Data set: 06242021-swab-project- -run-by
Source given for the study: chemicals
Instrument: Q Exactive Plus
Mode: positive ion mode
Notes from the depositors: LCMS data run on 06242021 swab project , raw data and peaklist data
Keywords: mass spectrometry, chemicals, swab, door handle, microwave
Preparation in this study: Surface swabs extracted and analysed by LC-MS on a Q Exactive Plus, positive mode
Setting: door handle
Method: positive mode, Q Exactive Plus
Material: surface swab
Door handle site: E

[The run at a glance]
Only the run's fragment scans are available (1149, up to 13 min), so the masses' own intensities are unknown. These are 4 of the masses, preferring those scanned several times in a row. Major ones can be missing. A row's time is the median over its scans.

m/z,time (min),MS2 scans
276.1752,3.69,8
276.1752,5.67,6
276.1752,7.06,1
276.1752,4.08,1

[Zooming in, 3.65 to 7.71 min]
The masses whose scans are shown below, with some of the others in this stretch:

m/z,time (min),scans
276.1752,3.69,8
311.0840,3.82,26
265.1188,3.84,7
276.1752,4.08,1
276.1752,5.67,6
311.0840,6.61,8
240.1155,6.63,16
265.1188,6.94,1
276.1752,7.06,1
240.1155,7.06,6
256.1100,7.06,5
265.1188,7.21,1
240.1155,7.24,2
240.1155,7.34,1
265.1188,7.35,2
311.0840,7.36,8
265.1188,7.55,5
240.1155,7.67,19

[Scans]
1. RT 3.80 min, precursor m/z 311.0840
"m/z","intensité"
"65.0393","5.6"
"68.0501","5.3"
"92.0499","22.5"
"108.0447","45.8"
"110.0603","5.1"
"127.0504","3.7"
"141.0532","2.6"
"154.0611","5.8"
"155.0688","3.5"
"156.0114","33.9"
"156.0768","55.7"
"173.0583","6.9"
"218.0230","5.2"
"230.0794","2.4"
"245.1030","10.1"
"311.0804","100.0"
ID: [M+H]+ of C12H14N4O4S; probably Sulfadimethoxine, COc1cc(NS(=O)(=O)c2ccc(N)cc2)nc(OC)n1 or a near isomer.
Annotated peaks: 311.0804 = C12H15N4O4S+ precursor; 245.1030 = C12H13N4O2+ (H2O2S lost); 218.0230 = C6H8N3O4S+ (C6H7N lost); 173.0583 = C9H7N3O+•; 156.0768 = C6H10N3O2+ (C6H5NO2S lost); 156.0114 = C6H6NO2S+ (C6H9N3O2 lost); 154.0611 = C6H8N3O2+ (C6H7NO2S lost); 127.0504 = C5H7N2O2+ (C7H8N2O2S lost); 110.0603 = C6H8NO+; 108.0447 = C6H6NO+; 92.0499 = C6H6N+; 68.0501 = C4H6N+; 65.0393 = C5H5+
Ranked candidates for C12H14N4O4S [M+H]+: Sulfadimethoxine, COc1cc(NS(=O)(=O)c2ccc(N)cc2)nc(OC)n1: 0.37; Sulfadoxine, COc1ncnc(NS(=O)(=O)c2ccc(N)cc2)c1OC: 0.11; sulphamoprine, COc1cc(OC)nc(NS(=O)(=O)c2ccc(N)cc2)n1: 0.04; other: 0.48

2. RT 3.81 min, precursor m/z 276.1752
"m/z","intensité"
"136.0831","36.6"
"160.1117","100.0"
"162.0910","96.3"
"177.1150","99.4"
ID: Ion formula C20H22N+; adduct and structure open. This scan alone may not settle the call.

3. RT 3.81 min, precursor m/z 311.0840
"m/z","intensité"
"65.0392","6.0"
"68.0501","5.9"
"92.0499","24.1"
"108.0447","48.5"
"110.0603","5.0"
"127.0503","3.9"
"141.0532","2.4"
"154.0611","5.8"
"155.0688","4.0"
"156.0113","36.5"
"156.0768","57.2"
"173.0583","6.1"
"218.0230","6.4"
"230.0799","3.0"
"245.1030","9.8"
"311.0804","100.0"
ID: [M+H]+ of C12H14N4O4S; probably Sulfadimethoxine, COc1cc(NS(=O)(=O)c2ccc(N)cc2)nc(OC)n1 or a near isomer.
Annotated peaks: 311.0804 = C12H15N4O4S+ precursor; 245.1030 = C12H13N4O2+ (H2O2S lost); 218.0230 = C6H8N3O4S+ (C6H7N lost); 173.0583 = C9H7N3O+•; 156.0768 = C6H10N3O2+ (C6H5NO2S lost); 156.0113 = C6H6NO2S+ (C6H9N3O2 lost); 154.0611 = C6H8N3O2+ (C6H7NO2S lost); 127.0503 = C5H7N2O2+ (C7H8N2O2S lost); 110.0603 = C6H8NO+; 108.0447 = C6H6NO+; 92.0499 = C6H6N+; 68.0501 = C4H6N+; 65.0392 = C5H5+
Ranked candidates for C12H14N4O4S [M+H]+: Sulfadimethoxine, COc1cc(NS(=O)(=O)c2ccc(N)cc2)nc(OC)n1: 0.37; Sulfadoxine, COc1ncnc(NS(=O)(=O)c2ccc(N)cc2)c1OC: 0.11; sulphamoprine, COc1cc(OC)nc(NS(=O)(=O)c2ccc(N)cc2)n1: 0.04; other: 0.48

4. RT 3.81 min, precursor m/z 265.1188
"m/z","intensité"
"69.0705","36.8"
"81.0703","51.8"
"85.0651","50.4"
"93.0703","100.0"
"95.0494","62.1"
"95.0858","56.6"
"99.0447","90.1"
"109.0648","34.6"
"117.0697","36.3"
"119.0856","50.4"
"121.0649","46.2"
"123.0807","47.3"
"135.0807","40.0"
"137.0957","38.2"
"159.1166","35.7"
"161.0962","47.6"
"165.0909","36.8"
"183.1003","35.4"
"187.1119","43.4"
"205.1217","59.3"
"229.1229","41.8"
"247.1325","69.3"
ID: Ion formula C13H17N2O4+; adduct and structure open. This scan alone may not settle the call.
Annotated peaks: 165.0909 = C10H13O2+ (C3H4N2O2 lost); 161.0962 = C11H13O+ (C2H4N2O3 lost); 159.1166 = C12H15+ (CH2N2O4 lost); 137.0957 = C9H13O+ (C4H4N2O3 lost); 135.0807 = C9H11O+ (C4H6N2O3 lost); 123.0807 = C8H11O+ (C5H6N2O3 lost); 121.0649 = C8H9O+ (C5H8N2O3 lost); 119.0856 = C9H11+ (C4H6N2O4 lost); 117.0697 = C9H9+ (C4H8N2O4 lost); 109.0648 = C7H9O+ (C6H8N2O3 lost); 99.0447 = C5H7O2+ (C8H10N2O2 lost); 95.0858 = C7H11+ (C6H6N2O4 lost); 95.0494 = C6H7O+ (C7H10N2O3 lost); 93.0703 = C7H9+ (C6H8N2O4 lost); 85.0651 = C5H9O+ (C8H8N2O3 lost); 81.0703 = C6H9+ (C7H8N2O4 lost); 69.0705 = C5H9+ (C8H8N2O4 lost)

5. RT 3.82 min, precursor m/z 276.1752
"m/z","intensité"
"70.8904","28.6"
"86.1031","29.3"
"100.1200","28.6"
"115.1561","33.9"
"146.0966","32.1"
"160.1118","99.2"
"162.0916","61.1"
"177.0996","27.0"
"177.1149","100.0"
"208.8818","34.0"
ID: Ion formula C20H22N+; adduct and structure open. This scan alone may not settle the call.

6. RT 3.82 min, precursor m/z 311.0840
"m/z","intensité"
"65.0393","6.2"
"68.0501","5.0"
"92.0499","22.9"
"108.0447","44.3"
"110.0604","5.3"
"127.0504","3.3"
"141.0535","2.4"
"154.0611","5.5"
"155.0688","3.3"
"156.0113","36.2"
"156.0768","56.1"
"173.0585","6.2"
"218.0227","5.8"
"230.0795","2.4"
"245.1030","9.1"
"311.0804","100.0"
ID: [M+H]+ of C12H14N4O4S; probably Sulfadimethoxine, COc1cc(NS(=O)(=O)c2ccc(N)cc2)nc(OC)n1 or a near isomer.
Annotated peaks: 311.0804 = C12H15N4O4S+ precursor; 245.1030 = C12H13N4O2+ (H2O2S lost); 218.0227 = C6H8N3O4S+ (C6H7N lost); 173.0585 = C9H7N3O+•; 156.0768 = C6H10N3O2+ (C6H5NO2S lost); 156.0113 = C6H6NO2S+ (C6H9N3O2 lost); 154.0611 = C6H8N3O2+ (C6H7NO2S lost); 127.0504 = C5H7N2O2+ (C7H8N2O2S lost); 110.0604 = C6H8NO+; 108.0447 = C6H6NO+; 92.0499 = C6H6N+; 68.0501 = C4H6N+; 65.0393 = C5H5+
Ranked candidates for C12H14N4O4S [M+H]+: Sulfadimethoxine, COc1cc(NS(=O)(=O)c2ccc(N)cc2)nc(OC)n1: 0.37; Sulfadoxine, COc1ncnc(NS(=O)(=O)c2ccc(N)cc2)c1OC: 0.11; sulphamoprine, COc1cc(OC)nc(NS(=O)(=O)c2ccc(N)cc2)n1: 0.04; other: 0.48

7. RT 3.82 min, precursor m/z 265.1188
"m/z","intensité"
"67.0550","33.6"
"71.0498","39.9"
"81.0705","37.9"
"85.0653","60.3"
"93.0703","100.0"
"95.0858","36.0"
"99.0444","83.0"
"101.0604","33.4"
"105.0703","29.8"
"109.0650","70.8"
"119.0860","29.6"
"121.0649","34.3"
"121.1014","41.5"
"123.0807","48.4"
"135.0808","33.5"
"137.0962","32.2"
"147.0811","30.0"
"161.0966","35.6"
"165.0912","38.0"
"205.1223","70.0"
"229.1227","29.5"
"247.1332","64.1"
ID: Ion formula C13H17N2O4+; adduct and structure open. This scan alone may not settle the call.
Annotated peaks: 165.0912 = C10H13O2+ (C3H4N2O2 lost); 161.0966 = C11H13O+ (C2H4N2O3 lost); 147.0811 = C10H11O+ (C3H6N2O3 lost); 137.0962 = C9H13O+ (C4H4N2O3 lost); 135.0808 = C9H11O+ (C4H6N2O3 lost); 123.0807 = C8H11O+ (C5H6N2O3 lost); 121.1014 = C9H13+ (C4H4N2O4 lost); 121.0649 = C8H9O+ (C5H8N2O3 lost); 119.0860 = C9H11+ (C4H6N2O4 lost); 109.0650 = C7H9O+ (C6H8N2O3 lost); 105.0703 = C8H9+ (C5H8N2O4 lost); 101.0604 = C5H9O2+ (C8H8N2O2 lost); 99.0444 = C5H7O2+ (C8H10N2O2 lost); 95.0858 = C7H11+ (C6H6N2O4 lost); 93.0703 = C7H9+ (C6H8N2O4 lost); 85.0653 = C5H9O+ (C8H8N2O3 lost); 81.0705 = C6H9+ (C7H8N2O4 lost); 71.0498 = C4H7O+ (C9H10N2O3 lost); 67.0550 = C5H7+ (C8H10N2O4 lost)

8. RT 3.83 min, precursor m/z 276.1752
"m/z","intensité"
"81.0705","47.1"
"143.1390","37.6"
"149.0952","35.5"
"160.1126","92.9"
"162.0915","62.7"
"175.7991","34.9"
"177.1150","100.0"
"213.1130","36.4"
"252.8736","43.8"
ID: Ion formula C20H22N+; adduct and structure open. This scan alone may not settle the call.

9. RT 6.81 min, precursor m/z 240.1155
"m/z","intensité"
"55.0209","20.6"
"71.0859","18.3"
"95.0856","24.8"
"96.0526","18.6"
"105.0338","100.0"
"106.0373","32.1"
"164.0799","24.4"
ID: Ion formula probably C13H19ClNO+. This scan alone may not settle the call.
Annotated peaks: 105.0338 = C7H5O+ (C6H14ClN lost); 95.0856 = C7H11+ (C6H8ClNO lost); 71.0859 = C5H11+ (C8H8ClNO lost)

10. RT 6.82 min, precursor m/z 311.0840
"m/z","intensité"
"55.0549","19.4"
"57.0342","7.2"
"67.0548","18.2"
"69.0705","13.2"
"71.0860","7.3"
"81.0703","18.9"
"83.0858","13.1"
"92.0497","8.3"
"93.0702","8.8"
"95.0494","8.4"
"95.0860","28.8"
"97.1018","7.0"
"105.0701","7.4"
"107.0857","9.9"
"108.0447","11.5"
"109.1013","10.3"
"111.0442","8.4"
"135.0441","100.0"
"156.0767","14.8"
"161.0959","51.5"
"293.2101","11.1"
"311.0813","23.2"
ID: Ranked ion formulas (unconfirmed): C18H16O3P+ 0.59; C19H16ClO2+ 0.27. Under C18H16O3P+: fragments: 107.0857 C8H11+, 105.0701 C8H9+, 93.0702 C7H9+, 81.0703 C6H9+, 69.0705 C5H9+, 67.0548 C5H7+, 55.0549 C4H7+.

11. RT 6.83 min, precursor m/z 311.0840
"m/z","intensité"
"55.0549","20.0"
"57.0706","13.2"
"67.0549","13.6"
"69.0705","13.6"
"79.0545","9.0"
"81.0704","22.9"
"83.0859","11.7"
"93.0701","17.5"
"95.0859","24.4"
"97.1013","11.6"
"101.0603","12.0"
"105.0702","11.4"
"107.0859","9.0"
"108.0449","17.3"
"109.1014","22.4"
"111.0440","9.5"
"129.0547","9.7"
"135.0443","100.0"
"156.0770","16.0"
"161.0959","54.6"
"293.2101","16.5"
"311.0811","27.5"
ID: Ranked ion formulas (unconfirmed): C18H16O3P+ 0.49; C19H16ClO2+ 0.25. Small ions: 129.0547 C6H9O3+, 111.0440 C6H7O2+, 109.1014 C8H13+, 108.0449 C6H6NO+, 107.0859 C8H11+, 105.0702 C8H9+, 97.1013 C7H13+, 95.0859 C7H11+, 93.0701 C7H9+, 83.0859 C6H11+, 81.0704 C6H9+, 79.0545 C6H7+.

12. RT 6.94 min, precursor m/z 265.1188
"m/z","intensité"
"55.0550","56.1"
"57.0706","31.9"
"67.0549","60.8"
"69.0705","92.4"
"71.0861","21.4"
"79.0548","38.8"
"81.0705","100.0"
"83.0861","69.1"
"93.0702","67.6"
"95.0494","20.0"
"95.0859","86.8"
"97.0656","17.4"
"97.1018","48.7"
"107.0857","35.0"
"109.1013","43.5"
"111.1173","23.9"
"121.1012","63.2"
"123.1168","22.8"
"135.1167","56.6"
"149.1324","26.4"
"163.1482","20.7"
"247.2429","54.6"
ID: Ion formula C13H17N2O4+; adduct and structure open. This scan alone may not settle the call.
Annotated peaks: 149.1324 = C11H17+ (C2N2O4 lost); 135.1167 = C10H15+ (C3H2N2O4 lost); 123.1168 = C9H15+ (C4H2N2O4 lost); 121.1012 = C9H13+ (C4H4N2O4 lost); 109.1013 = C8H13+ (C5H4N2O4 lost); 107.0857 = C8H11+ (C5H6N2O4 lost); 97.1018 = C7H13+ (C6H4N2O4 lost); 97.0656 = C6H9O+ (C7H8N2O3 lost); 95.0859 = C7H11+ (C6H6N2O4 lost); 95.0494 = C6H7O+ (C7H10N2O3 lost); 93.0702 = C7H9+ (C6H8N2O4 lost); 83.0861 = C6H11+ (C7H6N2O4 lost); 81.0705 = C6H9+ (C7H8N2O4 lost); 79.0548 = C6H7+ (C7H10N2O4 lost); 71.0861 = C5H11+ (C8H6N2O4 lost); 69.0705 = C5H9+ (C8H8N2O4 lost); 67.0549 = C5H7+ (C8H10N2O4 lost); 57.0706 = C4H9+; 55.0550 = C4H7+

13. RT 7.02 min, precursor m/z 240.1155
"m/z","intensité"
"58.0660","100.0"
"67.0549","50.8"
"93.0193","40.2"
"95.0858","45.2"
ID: Ion formula probably C13H19ClNO+. This scan alone may not settle the call.
Annotated peaks: 95.0858 = C7H11+ (C6H8ClNO lost); 67.0549 = C5H7+ (C8H12ClNO lost); 58.0660 = C3H8N+ (C10H11ClO lost)

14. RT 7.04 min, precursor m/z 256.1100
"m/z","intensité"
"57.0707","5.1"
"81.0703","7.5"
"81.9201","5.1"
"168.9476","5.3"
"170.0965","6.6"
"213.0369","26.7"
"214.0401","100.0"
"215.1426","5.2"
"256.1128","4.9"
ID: Small ions: 170.0965 C12H12N+, 81.0703 C6H9+.

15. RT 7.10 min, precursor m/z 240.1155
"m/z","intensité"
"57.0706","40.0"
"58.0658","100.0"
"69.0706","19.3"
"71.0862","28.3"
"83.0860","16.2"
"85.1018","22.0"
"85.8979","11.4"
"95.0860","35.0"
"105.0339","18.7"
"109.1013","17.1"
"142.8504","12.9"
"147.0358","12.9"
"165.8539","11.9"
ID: C13H19ClNO+; most likely C13H18ClNO as [M+H]+. No structure assigned. This scan alone may not settle the call.
Annotated peaks: 109.1013 = C8H13+ (C5H6ClNO lost); 105.0339 = C7H5O+ (C6H14ClN lost); 95.0860 = C7H11+ (C6H8ClNO lost); 85.1018 = C6H13+ (C7H6ClNO lost); 83.0860 = C6H11+ (C7H8ClNO lost); 71.0862 = C5H11+ (C8H8ClNO lost); 69.0706 = C5H9+ (C8H10ClNO lost); 58.0658 = C3H8N+ (C10H11ClO lost); 57.0706 = C4H9+ (C9H10ClNO lost)

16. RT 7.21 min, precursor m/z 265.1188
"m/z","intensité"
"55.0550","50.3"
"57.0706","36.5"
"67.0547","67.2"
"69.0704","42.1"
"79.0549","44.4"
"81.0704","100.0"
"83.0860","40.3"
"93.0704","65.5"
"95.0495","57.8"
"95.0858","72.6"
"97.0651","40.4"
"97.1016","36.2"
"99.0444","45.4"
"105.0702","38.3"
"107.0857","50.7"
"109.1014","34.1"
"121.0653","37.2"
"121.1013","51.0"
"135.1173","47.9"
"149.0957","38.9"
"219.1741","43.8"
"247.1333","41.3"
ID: Ion formula C13H17N2O4+; adduct and structure open. This scan alone may not settle the call.
Annotated peaks: 149.0957 = C10H13O+ (C3H4N2O3 lost); 135.1173 = C10H15+ (C3H2N2O4 lost); 121.1013 = C9H13+ (C4H4N2O4 lost); 121.0653 = C8H9O+ (C5H8N2O3 lost); 109.1014 = C8H13+ (C5H4N2O4 lost); 107.0857 = C8H11+ (C5H6N2O4 lost); 105.0702 = C8H9+ (C5H8N2O4 lost); 99.0444 = C5H7O2+ (C8H10N2O2 lost); 97.1016 = C7H13+ (C6H4N2O4 lost); 97.0651 = C6H9O+ (C7H8N2O3 lost); 95.0858 = C7H11+ (C6H6N2O4 lost); 95.0495 = C6H7O+ (C7H10N2O3 lost); 93.0704 = C7H9+ (C6H8N2O4 lost); 83.0860 = C6H11+ (C7H6N2O4 lost); 81.0704 = C6H9+ (C7H8N2O4 lost); 79.0549 = C6H7+ (C7H10N2O4 lost); 69.0704 = C5H9+ (C8H8N2O4 lost); 67.0547 = C5H7+ (C8H10N2O4 lost); 57.0706 = C4H9+; 55.0550 = C4H7+

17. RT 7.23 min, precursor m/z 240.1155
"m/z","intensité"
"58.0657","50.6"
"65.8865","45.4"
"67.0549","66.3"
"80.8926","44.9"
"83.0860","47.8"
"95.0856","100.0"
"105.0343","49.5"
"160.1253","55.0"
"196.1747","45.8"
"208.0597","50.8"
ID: Ion formula probably C13H19ClNO+. This scan alone may not settle the call.
Annotated peaks: 160.1253 = C12H16+•; 105.0343 = C7H5O+ (C6H14ClN lost); 95.0856 = C7H11+ (C6H8ClNO lost); 83.0860 = C6H11+ (C7H8ClNO lost); 67.0549 = C5H7+ (C8H12ClNO lost); 58.0657 = C3H8N+ (C10H11ClO lost)

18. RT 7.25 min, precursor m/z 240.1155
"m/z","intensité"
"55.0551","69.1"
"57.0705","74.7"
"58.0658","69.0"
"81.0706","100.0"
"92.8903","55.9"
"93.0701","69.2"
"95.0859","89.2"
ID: Ion formula probably C13H19ClNO+. This scan alone may not settle the call.
Annotated peaks: 95.0859 = C7H11+ (C6H8ClNO lost); 93.0701 = C7H9+ (C6H10ClNO lost); 81.0706 = C6H9+ (C7H10ClNO lost); 58.0658 = C3H8N+ (C10H11ClO lost); 57.0705 = C4H9+ (C9H10ClNO lost); 55.0551 = C4H7+ (C9H12ClNO lost)

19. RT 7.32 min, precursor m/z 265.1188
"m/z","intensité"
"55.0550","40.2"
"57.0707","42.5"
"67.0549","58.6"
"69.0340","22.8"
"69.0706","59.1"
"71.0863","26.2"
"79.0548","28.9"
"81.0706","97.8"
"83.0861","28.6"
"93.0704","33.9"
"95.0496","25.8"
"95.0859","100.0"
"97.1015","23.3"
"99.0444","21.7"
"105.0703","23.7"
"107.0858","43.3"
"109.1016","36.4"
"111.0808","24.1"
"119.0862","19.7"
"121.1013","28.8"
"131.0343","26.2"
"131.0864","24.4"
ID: Ion formula C13H17N2O4+; adduct and structure open. This scan alone may not settle the call.
Annotated peaks: 131.0864 = C10H11+ (C3H6N2O4 lost); 131.0343 = C5H7O4+ (C8H10N2 lost); 121.1013 = C9H13+ (C4H4N2O4 lost); 119.0862 = C9H11+ (C4H6N2O4 lost); 111.0808 = C7H11O+ (C6H6N2O3 lost); 109.1016 = C8H13+ (C5H4N2O4 lost); 107.0858 = C8H11+ (C5H6N2O4 lost); 105.0703 = C8H9+ (C5H8N2O4 lost); 99.0444 = C5H7O2+ (C8H10N2O2 lost); 97.1015 = C7H13+ (C6H4N2O4 lost); 95.0859 = C7H11+ (C6H6N2O4 lost); 95.0496 = C6H7O+ (C7H10N2O3 lost); 93.0704 = C7H9+ (C6H8N2O4 lost); 83.0861 = C6H11+ (C7H6N2O4 lost); 81.0706 = C6H9+ (C7H8N2O4 lost); 79.0548 = C6H7+ (C7H10N2O4 lost); 71.0863 = C5H11+ (C8H6N2O4 lost); 69.0706 = C5H9+ (C8H8N2O4 lost); 69.0340 = C4H5O+ (C9H12N2O3 lost); 67.0549 = C5H7+ (C8H10N2O4 lost); 57.0707 = C4H9+; 55.0550 = C4H7+

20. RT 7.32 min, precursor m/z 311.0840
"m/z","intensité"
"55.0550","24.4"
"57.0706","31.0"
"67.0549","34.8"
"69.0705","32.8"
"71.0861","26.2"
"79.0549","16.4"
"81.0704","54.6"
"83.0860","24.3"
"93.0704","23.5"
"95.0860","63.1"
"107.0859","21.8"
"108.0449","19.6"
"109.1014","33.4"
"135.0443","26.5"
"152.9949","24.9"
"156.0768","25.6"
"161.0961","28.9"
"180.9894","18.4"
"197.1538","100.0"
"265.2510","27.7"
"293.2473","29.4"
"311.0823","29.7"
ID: Small ions: 109.1014 C8H13+, 108.0449 C6H6NO+, 107.0859 C8H11+, 95.0860 C7H11+, 93.0704 C7H9+, 83.0860 C6H11+.

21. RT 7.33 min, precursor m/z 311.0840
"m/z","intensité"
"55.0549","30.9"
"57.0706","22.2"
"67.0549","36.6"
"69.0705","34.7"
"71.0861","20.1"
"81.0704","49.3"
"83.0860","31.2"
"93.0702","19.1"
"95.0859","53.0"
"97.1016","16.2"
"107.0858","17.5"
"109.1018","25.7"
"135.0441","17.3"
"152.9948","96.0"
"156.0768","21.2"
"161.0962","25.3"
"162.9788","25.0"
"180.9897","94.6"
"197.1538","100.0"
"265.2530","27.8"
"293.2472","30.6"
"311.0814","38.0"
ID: Small ions: 107.0858 C8H11+, 97.1016 C7H13+, 95.0859 C7H11+, 93.0702 C7H9+, 83.0860 C6H11+.

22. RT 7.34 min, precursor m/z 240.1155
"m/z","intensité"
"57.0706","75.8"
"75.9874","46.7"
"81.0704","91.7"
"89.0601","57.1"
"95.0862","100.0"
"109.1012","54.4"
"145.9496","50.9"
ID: Ion formula probably C13H19ClNO+. This scan alone may not settle the call.
Annotated peaks: 109.1012 = C8H13+ (C5H6ClNO lost); 95.0862 = C7H11+ (C6H8ClNO lost); 81.0704 = C6H9+ (C7H10ClNO lost); 57.0706 = C4H9+ (C9H10ClNO lost)

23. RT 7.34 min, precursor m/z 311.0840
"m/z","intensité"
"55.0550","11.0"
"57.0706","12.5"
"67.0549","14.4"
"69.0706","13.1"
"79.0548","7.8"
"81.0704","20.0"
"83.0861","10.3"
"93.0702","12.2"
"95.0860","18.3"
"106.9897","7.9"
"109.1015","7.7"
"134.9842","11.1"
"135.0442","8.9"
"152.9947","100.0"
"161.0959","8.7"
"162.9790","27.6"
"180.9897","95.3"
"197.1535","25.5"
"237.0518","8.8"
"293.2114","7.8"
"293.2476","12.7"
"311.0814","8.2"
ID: Small ions: 109.1015 C8H13+, 95.0860 C7H11+, 93.0702 C7H9+, 81.0704 C6H9+.

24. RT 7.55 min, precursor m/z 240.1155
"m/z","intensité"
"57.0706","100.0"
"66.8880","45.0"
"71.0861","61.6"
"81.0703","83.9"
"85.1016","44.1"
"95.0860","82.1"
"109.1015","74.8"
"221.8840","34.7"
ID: Ion formula probably C13H19ClNO+.
Annotated peaks: 109.1015 = C8H13+ (C5H6ClNO lost); 95.0860 = C7H11+ (C6H8ClNO lost); 85.1016 = C6H13+ (C7H6ClNO lost); 81.0703 = C6H9+ (C7H10ClNO lost); 71.0861 = C5H11+ (C8H8ClNO lost); 57.0706 = C4H9+ (C9H10ClNO lost)

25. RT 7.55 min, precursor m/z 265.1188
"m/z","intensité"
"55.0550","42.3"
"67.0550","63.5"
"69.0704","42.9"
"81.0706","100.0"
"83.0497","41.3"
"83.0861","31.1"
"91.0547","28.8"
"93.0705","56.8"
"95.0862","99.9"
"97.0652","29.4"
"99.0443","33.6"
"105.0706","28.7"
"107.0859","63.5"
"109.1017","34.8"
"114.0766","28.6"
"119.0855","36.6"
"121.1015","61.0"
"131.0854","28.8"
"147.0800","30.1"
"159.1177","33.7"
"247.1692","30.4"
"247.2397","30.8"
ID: Ion formula C13H17N2O4+; adduct and structure open. This scan alone may not settle the call.
Annotated peaks: 159.1177 = C12H15+ (CH2N2O4 lost); 147.0800 = C10H11O+ (C3H6N2O3 lost); 131.0854 = C10H11+ (C3H6N2O4 lost); 121.1015 = C9H13+ (C4H4N2O4 lost); 119.0855 = C9H11+ (C4H6N2O4 lost); 109.1017 = C8H13+ (C5H4N2O4 lost); 107.0859 = C8H11+ (C5H6N2O4 lost); 105.0706 = C8H9+ (C5H8N2O4 lost); 99.0443 = C5H7O2+ (C8H10N2O2 lost); 97.0652 = C6H9O+ (C7H8N2O3 lost); 95.0862 = C7H11+ (C6H6N2O4 lost); 93.0705 = C7H9+ (C6H8N2O4 lost); 91.0547 = C7H7+ (C6H10N2O4 lost); 83.0861 = C6H11+ (C7H6N2O4 lost); 83.0497 = C5H7O+ (C8H10N2O3 lost); 81.0706 = C6H9+ (C7H8N2O4 lost); 69.0704 = C5H9+ (C8H8N2O4 lost); 67.0550 = C5H7+ (C8H10N2O4 lost); 55.0550 = C4H7+

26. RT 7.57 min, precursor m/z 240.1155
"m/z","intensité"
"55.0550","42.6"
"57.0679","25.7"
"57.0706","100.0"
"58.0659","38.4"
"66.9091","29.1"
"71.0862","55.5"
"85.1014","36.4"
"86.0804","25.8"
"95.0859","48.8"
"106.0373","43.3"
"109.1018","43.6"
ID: Ion formula probably C13H19ClNO+. This scan alone may not settle the call.
Annotated peaks: 109.1018 = C8H13+ (C5H6ClNO lost); 95.0859 = C7H11+ (C6H8ClNO lost); 85.1014 = C6H13+ (C7H6ClNO lost); 71.0862 = C5H11+ (C8H8ClNO lost); 58.0659 = C3H8N+ (C10H11ClO lost); 57.0706 = C4H9+ (C9H10ClNO lost); 55.0550 = C4H7+ (C9H12ClNO lost)

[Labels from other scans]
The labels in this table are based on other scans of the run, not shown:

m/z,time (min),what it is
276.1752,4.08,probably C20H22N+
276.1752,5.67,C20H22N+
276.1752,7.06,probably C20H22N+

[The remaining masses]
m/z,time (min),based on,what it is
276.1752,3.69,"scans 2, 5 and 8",probably C20H22N+
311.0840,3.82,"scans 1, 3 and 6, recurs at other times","likely Sulfadimethoxine or an isomer, C12H14N4O4S [M+H]+, often an added standard (perhaps background, or a peak's tail)"
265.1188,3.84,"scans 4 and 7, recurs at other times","probably C13H17N2O4+ (perhaps background, or a peak's tail)"
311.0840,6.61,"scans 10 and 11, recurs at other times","unassigned (perhaps background, or a peak's tail)"
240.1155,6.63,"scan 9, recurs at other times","tentatively C13H19ClNO+ (perhaps background, or a peak's tail)"
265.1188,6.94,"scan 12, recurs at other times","probably C13H17N2O4+ (perhaps background, or a peak's tail)"
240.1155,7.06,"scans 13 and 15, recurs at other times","probably C13H18ClNO [M+H]+ (perhaps background, or a peak's tail)"
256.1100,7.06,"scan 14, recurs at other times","unassigned (perhaps background, or a peak's tail)"
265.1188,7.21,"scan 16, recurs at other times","probably C13H17N2O4+ (perhaps background, or a peak's tail)"
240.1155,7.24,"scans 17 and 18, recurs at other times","tentatively C13H19ClNO+ (perhaps background, or a peak's tail)"
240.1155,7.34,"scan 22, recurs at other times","tentatively C13H19ClNO+ (perhaps background, or a peak's tail)"
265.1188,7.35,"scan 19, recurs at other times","probably C13H17N2O4+ (perhaps background, or a peak's tail)"
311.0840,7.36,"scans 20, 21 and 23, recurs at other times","unassigned (perhaps background, or a peak's tail)"
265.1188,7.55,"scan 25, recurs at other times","probably C13H17N2O4+ (perhaps background, or a peak's tail)"
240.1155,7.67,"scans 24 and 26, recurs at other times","tentatively C13H19ClNO+ (perhaps background, or a peak's tail)"